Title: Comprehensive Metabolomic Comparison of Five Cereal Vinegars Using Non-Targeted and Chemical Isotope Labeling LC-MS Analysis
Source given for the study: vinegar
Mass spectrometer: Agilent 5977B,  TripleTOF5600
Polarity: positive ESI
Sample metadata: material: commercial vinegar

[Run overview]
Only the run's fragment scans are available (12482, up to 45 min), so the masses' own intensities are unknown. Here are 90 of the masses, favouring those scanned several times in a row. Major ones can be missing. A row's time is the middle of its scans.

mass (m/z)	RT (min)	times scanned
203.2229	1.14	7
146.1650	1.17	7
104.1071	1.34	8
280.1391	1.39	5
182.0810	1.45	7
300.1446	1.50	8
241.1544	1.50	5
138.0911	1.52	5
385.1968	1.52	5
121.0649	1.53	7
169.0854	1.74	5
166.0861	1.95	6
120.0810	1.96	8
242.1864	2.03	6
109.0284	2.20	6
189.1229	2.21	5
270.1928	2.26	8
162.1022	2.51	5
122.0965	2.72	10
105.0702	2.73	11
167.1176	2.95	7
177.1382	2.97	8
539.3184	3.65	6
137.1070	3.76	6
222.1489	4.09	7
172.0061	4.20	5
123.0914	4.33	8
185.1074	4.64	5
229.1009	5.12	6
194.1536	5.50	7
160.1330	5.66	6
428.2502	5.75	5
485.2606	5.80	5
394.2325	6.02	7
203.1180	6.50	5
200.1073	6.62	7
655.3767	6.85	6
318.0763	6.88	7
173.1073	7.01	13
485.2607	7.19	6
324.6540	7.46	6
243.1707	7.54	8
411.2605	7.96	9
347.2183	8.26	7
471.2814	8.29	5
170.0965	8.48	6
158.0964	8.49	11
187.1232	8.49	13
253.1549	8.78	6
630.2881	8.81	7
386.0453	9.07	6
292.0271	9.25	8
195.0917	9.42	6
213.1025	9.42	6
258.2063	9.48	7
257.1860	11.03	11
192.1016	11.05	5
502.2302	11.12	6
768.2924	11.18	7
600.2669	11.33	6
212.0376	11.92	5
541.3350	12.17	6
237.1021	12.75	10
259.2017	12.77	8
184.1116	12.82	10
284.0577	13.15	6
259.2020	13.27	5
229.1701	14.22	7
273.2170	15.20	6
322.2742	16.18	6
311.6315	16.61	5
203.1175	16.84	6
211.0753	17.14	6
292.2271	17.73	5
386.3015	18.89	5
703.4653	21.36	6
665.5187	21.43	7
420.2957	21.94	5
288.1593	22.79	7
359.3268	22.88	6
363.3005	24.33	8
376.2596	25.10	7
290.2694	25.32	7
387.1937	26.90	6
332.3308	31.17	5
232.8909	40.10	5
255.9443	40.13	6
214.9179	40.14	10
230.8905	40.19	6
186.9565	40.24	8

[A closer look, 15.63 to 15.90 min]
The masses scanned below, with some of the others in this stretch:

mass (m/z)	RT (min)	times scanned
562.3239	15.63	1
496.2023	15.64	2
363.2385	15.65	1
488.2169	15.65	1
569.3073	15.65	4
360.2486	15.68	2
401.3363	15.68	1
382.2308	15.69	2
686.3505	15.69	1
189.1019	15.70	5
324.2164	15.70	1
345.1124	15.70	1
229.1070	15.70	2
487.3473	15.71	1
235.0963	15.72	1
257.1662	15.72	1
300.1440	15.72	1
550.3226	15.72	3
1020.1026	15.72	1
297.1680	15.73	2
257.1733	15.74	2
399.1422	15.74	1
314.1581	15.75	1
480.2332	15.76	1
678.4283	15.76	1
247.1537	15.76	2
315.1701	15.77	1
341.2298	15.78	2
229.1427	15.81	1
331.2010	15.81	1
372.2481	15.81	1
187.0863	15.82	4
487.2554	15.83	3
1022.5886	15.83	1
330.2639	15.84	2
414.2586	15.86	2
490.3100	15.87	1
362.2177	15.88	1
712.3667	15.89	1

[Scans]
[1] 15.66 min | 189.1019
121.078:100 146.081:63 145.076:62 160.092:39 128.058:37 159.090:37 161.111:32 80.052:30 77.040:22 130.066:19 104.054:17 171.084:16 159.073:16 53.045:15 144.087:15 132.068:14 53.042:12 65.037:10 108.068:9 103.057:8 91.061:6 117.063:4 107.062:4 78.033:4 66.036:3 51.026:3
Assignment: By mass alone: 145.076 C9H9N2+, 130.066 C9H8N+. Possible markers: 130.066 (indole methylene). No formula scored well. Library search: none.

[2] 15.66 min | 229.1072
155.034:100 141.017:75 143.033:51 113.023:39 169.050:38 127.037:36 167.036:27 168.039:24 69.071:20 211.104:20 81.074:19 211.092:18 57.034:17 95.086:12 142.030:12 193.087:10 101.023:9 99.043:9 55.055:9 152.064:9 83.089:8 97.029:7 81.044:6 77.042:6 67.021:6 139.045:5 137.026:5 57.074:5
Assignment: Best ion formula, uncertain: C11H17O5+. Confidence 0.68.
Peak assignments: 55.055 C4H7+; 57.034 C3H5O+; 69.071 C5H9+; 95.086 C7H11+; 97.029 C5H5O2+; 101.023 C4H5O3+; 113.023 C5H5O3+; 143.033 C6H7O4+ (loss of C5H10O); 155.034 C7H7O4+ (loss of C4H10O); 169.050 C8H9O4+ (loss of C3H8O); 193.087 C11H13O3+ (loss of 2 H2O)

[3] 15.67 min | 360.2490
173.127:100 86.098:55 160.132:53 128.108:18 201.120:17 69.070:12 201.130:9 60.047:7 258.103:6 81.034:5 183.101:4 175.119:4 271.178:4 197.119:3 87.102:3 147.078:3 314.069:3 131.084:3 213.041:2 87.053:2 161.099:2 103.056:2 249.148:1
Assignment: By mass alone: 86.098 C5H12N+, 69.070 C5H9+. Possible markers: 86.098 (leucine or isoleucine immonium). No formula scored well. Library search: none.

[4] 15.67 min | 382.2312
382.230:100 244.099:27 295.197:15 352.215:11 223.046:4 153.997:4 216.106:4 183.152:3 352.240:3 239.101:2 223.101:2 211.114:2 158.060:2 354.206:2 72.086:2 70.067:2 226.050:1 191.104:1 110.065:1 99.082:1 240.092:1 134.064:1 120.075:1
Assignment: The ion is C17H33N3NaO5+. This ion alone may not settle the call.

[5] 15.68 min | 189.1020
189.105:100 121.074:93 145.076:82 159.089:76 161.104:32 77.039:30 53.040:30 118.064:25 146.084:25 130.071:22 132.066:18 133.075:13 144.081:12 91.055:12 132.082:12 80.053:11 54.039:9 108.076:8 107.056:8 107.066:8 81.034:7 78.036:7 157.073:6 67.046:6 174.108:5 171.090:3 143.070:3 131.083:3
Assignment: Neutral losses: CH3NO to 144.081. By mass alone: 145.076 C9H9N2+, 144.081 C10H10N+, 132.082 C9H10N+, 91.055 C7H7+, 77.039 C6H5+, 53.040 C4H5+. No formula scored well. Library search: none.

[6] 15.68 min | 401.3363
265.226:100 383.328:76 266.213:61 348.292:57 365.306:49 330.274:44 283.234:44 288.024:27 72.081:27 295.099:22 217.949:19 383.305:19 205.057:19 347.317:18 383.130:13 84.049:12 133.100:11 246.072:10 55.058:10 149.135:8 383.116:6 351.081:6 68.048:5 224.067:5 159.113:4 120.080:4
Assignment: Neutral losses: H2O to 383.328. By mass alone: 72.081 C4H10N+. No formula scored well. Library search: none.

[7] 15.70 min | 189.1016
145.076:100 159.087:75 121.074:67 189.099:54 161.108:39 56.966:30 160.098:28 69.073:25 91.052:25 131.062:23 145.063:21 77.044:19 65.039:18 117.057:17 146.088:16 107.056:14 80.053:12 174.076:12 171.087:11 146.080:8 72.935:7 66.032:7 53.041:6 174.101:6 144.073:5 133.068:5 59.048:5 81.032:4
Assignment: Neutral losses: CO to 161.108. By mass alone: 161.108 C10H13N2+, 160.098 C7H14NO3+, 145.076 C9H9N2+, 65.039 C5H5+. No formula scored well. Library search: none.

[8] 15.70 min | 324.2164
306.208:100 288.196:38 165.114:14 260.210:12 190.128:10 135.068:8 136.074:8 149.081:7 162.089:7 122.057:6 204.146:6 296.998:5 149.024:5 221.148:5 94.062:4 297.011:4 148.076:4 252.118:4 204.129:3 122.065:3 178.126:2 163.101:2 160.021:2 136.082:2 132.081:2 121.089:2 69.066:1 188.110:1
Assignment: Ion C18H30NO4+, likely [M+H]+ of C18H29NO4; structure open. Confidence 0.92.
Peak assignments: 149.024 C8H5O3+; 149.081 C6H13O4+; 165.114 C10H15NO+•; 288.196 C18H26NO2+ (loss of 2 H2O); 306.208 C18H28NO3+ (loss of H2O)

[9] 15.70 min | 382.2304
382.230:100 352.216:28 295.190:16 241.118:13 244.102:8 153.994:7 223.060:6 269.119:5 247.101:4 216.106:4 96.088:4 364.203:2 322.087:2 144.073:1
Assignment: The ion is C17H33N3NaO5+. This ion alone may not settle the call.

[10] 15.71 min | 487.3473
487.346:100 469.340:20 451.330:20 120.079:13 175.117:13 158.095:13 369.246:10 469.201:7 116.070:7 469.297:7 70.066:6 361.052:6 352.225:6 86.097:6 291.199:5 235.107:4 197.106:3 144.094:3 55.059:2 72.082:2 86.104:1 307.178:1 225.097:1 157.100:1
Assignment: Neutral losses: H2O to 469.340, 2 H2O to 451.330. By mass alone: 86.097 C5H12N+, 72.082 C4H10N+, 70.066 C4H8N+. Possible markers: 86.097 (leucine or isoleucine immonium), 70.066 (proline immonium). No formula scored well. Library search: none.

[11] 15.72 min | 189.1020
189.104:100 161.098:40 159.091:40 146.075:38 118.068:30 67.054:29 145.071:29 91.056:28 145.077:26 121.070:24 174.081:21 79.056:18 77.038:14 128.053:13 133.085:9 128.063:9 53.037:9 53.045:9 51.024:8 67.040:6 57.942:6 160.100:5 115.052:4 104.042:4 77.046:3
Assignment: Ion C11H13N2O+, likely [M+H]+ of C11H12N2O; structure open. Much of the strong signal is not assigned to this ion.

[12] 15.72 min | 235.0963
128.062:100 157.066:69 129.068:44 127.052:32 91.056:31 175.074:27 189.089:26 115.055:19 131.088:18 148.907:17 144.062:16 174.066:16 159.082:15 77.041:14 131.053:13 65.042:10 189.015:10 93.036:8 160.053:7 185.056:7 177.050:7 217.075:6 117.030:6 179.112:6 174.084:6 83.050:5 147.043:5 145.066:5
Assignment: Ion C13H15O4+, likely [M+H]+ of C13H14O4; structure open.

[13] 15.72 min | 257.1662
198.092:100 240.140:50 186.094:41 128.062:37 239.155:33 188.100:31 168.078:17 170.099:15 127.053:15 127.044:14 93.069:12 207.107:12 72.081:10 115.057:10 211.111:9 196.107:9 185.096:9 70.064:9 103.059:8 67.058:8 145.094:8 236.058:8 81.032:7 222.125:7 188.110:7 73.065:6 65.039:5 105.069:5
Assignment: Best ion formula, uncertain: C16H21N2O+. This scan alone may not settle the call. Confidence 0.72.
Peak assignments: 65.039 C5H5+; 72.081 C4H10N+; 73.065 C4H9O+; 105.069 C8H9+; 128.062 C10H8+•; 185.096 C13H13O+ (loss of C3H8N2); 198.092 C13H12NO+ (loss of C3H9N); 211.111 C15H15O+ (loss of CH6N2); 239.155 C16H19N2+ (loss of H2O); 240.140 C16H18NO+ (loss of NH3)

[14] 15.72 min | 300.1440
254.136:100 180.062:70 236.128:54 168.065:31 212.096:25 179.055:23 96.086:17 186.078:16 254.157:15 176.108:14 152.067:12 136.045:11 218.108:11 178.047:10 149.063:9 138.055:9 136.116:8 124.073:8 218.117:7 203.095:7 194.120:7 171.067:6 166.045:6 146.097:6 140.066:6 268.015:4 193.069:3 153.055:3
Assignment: Best ion formula, uncertain: C14H22NO6+.

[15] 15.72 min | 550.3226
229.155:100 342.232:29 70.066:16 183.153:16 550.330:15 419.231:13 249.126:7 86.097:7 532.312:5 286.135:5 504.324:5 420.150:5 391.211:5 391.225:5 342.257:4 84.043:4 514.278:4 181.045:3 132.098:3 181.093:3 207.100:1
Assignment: By mass alone: 86.097 C5H12N+, 70.066 C4H8N+. Possible markers: 70.066 (proline immonium). No formula scored well. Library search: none.

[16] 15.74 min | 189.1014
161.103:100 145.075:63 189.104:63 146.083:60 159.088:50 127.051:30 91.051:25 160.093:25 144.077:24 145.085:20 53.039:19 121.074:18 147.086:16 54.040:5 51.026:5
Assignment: Best ion formula, uncertain: C11H13N2O+. This scan alone may not settle the call.

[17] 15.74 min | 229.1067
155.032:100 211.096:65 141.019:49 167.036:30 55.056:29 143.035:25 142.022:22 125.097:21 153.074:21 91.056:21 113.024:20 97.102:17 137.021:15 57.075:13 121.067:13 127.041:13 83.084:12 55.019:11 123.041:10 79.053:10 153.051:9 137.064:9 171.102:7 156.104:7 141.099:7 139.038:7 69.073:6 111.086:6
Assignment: Best ion formula, uncertain: C11H17O5+.

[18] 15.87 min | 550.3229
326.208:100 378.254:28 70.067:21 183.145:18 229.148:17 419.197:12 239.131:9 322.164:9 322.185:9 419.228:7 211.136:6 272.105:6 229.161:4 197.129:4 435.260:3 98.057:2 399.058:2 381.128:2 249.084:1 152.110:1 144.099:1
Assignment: Best ion formula, uncertain: C27H44N5O7+. Confidence 0.56.
Chance of each structure for C27H43N5O7 [M+H]+: CCC(C)C(NC(=O)C1CCCN1C(=O)C(NC(=O)C1CCC(=O)N1)C(C)CC)C(=O)N1CCCC1C(=O)O (in silico), p=0.11; other, p=0.89
Peak assignments: 229.148 C15H19NO+•; 229.161 C16H21O+; 239.131 C14H15N4+; 326.208 C16H28N3O4+; 378.254 C24H32N3O+; 419.197 C20H27N4O6+; 419.228 C21H31N4O5+

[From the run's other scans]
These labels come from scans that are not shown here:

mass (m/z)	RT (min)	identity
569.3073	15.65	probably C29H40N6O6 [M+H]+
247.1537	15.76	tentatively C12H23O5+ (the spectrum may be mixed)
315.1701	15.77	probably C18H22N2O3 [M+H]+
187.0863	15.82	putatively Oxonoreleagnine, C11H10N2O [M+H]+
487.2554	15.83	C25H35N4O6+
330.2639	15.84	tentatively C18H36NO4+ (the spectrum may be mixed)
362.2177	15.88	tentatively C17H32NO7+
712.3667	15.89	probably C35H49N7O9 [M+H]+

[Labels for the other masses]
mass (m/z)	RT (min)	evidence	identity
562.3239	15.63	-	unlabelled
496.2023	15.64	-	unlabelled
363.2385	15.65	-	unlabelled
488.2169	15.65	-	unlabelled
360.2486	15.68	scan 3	unlabelled
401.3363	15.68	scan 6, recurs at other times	unlabelled (perhaps background, or a peak's tail)
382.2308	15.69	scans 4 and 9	probably C17H33N3NaO5+
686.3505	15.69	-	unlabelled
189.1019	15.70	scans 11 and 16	probably C11H12N2O [M+H]+ (the spectrum may be mixed)
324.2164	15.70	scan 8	probably C18H29NO4 [M+H]+
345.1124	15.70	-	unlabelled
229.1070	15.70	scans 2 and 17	tentatively C11H17O5+
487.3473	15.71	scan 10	unlabelled
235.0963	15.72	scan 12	probably C13H14O4 [M+H]+
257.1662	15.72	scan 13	tentatively C16H21N2O+
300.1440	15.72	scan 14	tentatively C14H22NO6+
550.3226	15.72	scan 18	tentatively C27H44N5O7+
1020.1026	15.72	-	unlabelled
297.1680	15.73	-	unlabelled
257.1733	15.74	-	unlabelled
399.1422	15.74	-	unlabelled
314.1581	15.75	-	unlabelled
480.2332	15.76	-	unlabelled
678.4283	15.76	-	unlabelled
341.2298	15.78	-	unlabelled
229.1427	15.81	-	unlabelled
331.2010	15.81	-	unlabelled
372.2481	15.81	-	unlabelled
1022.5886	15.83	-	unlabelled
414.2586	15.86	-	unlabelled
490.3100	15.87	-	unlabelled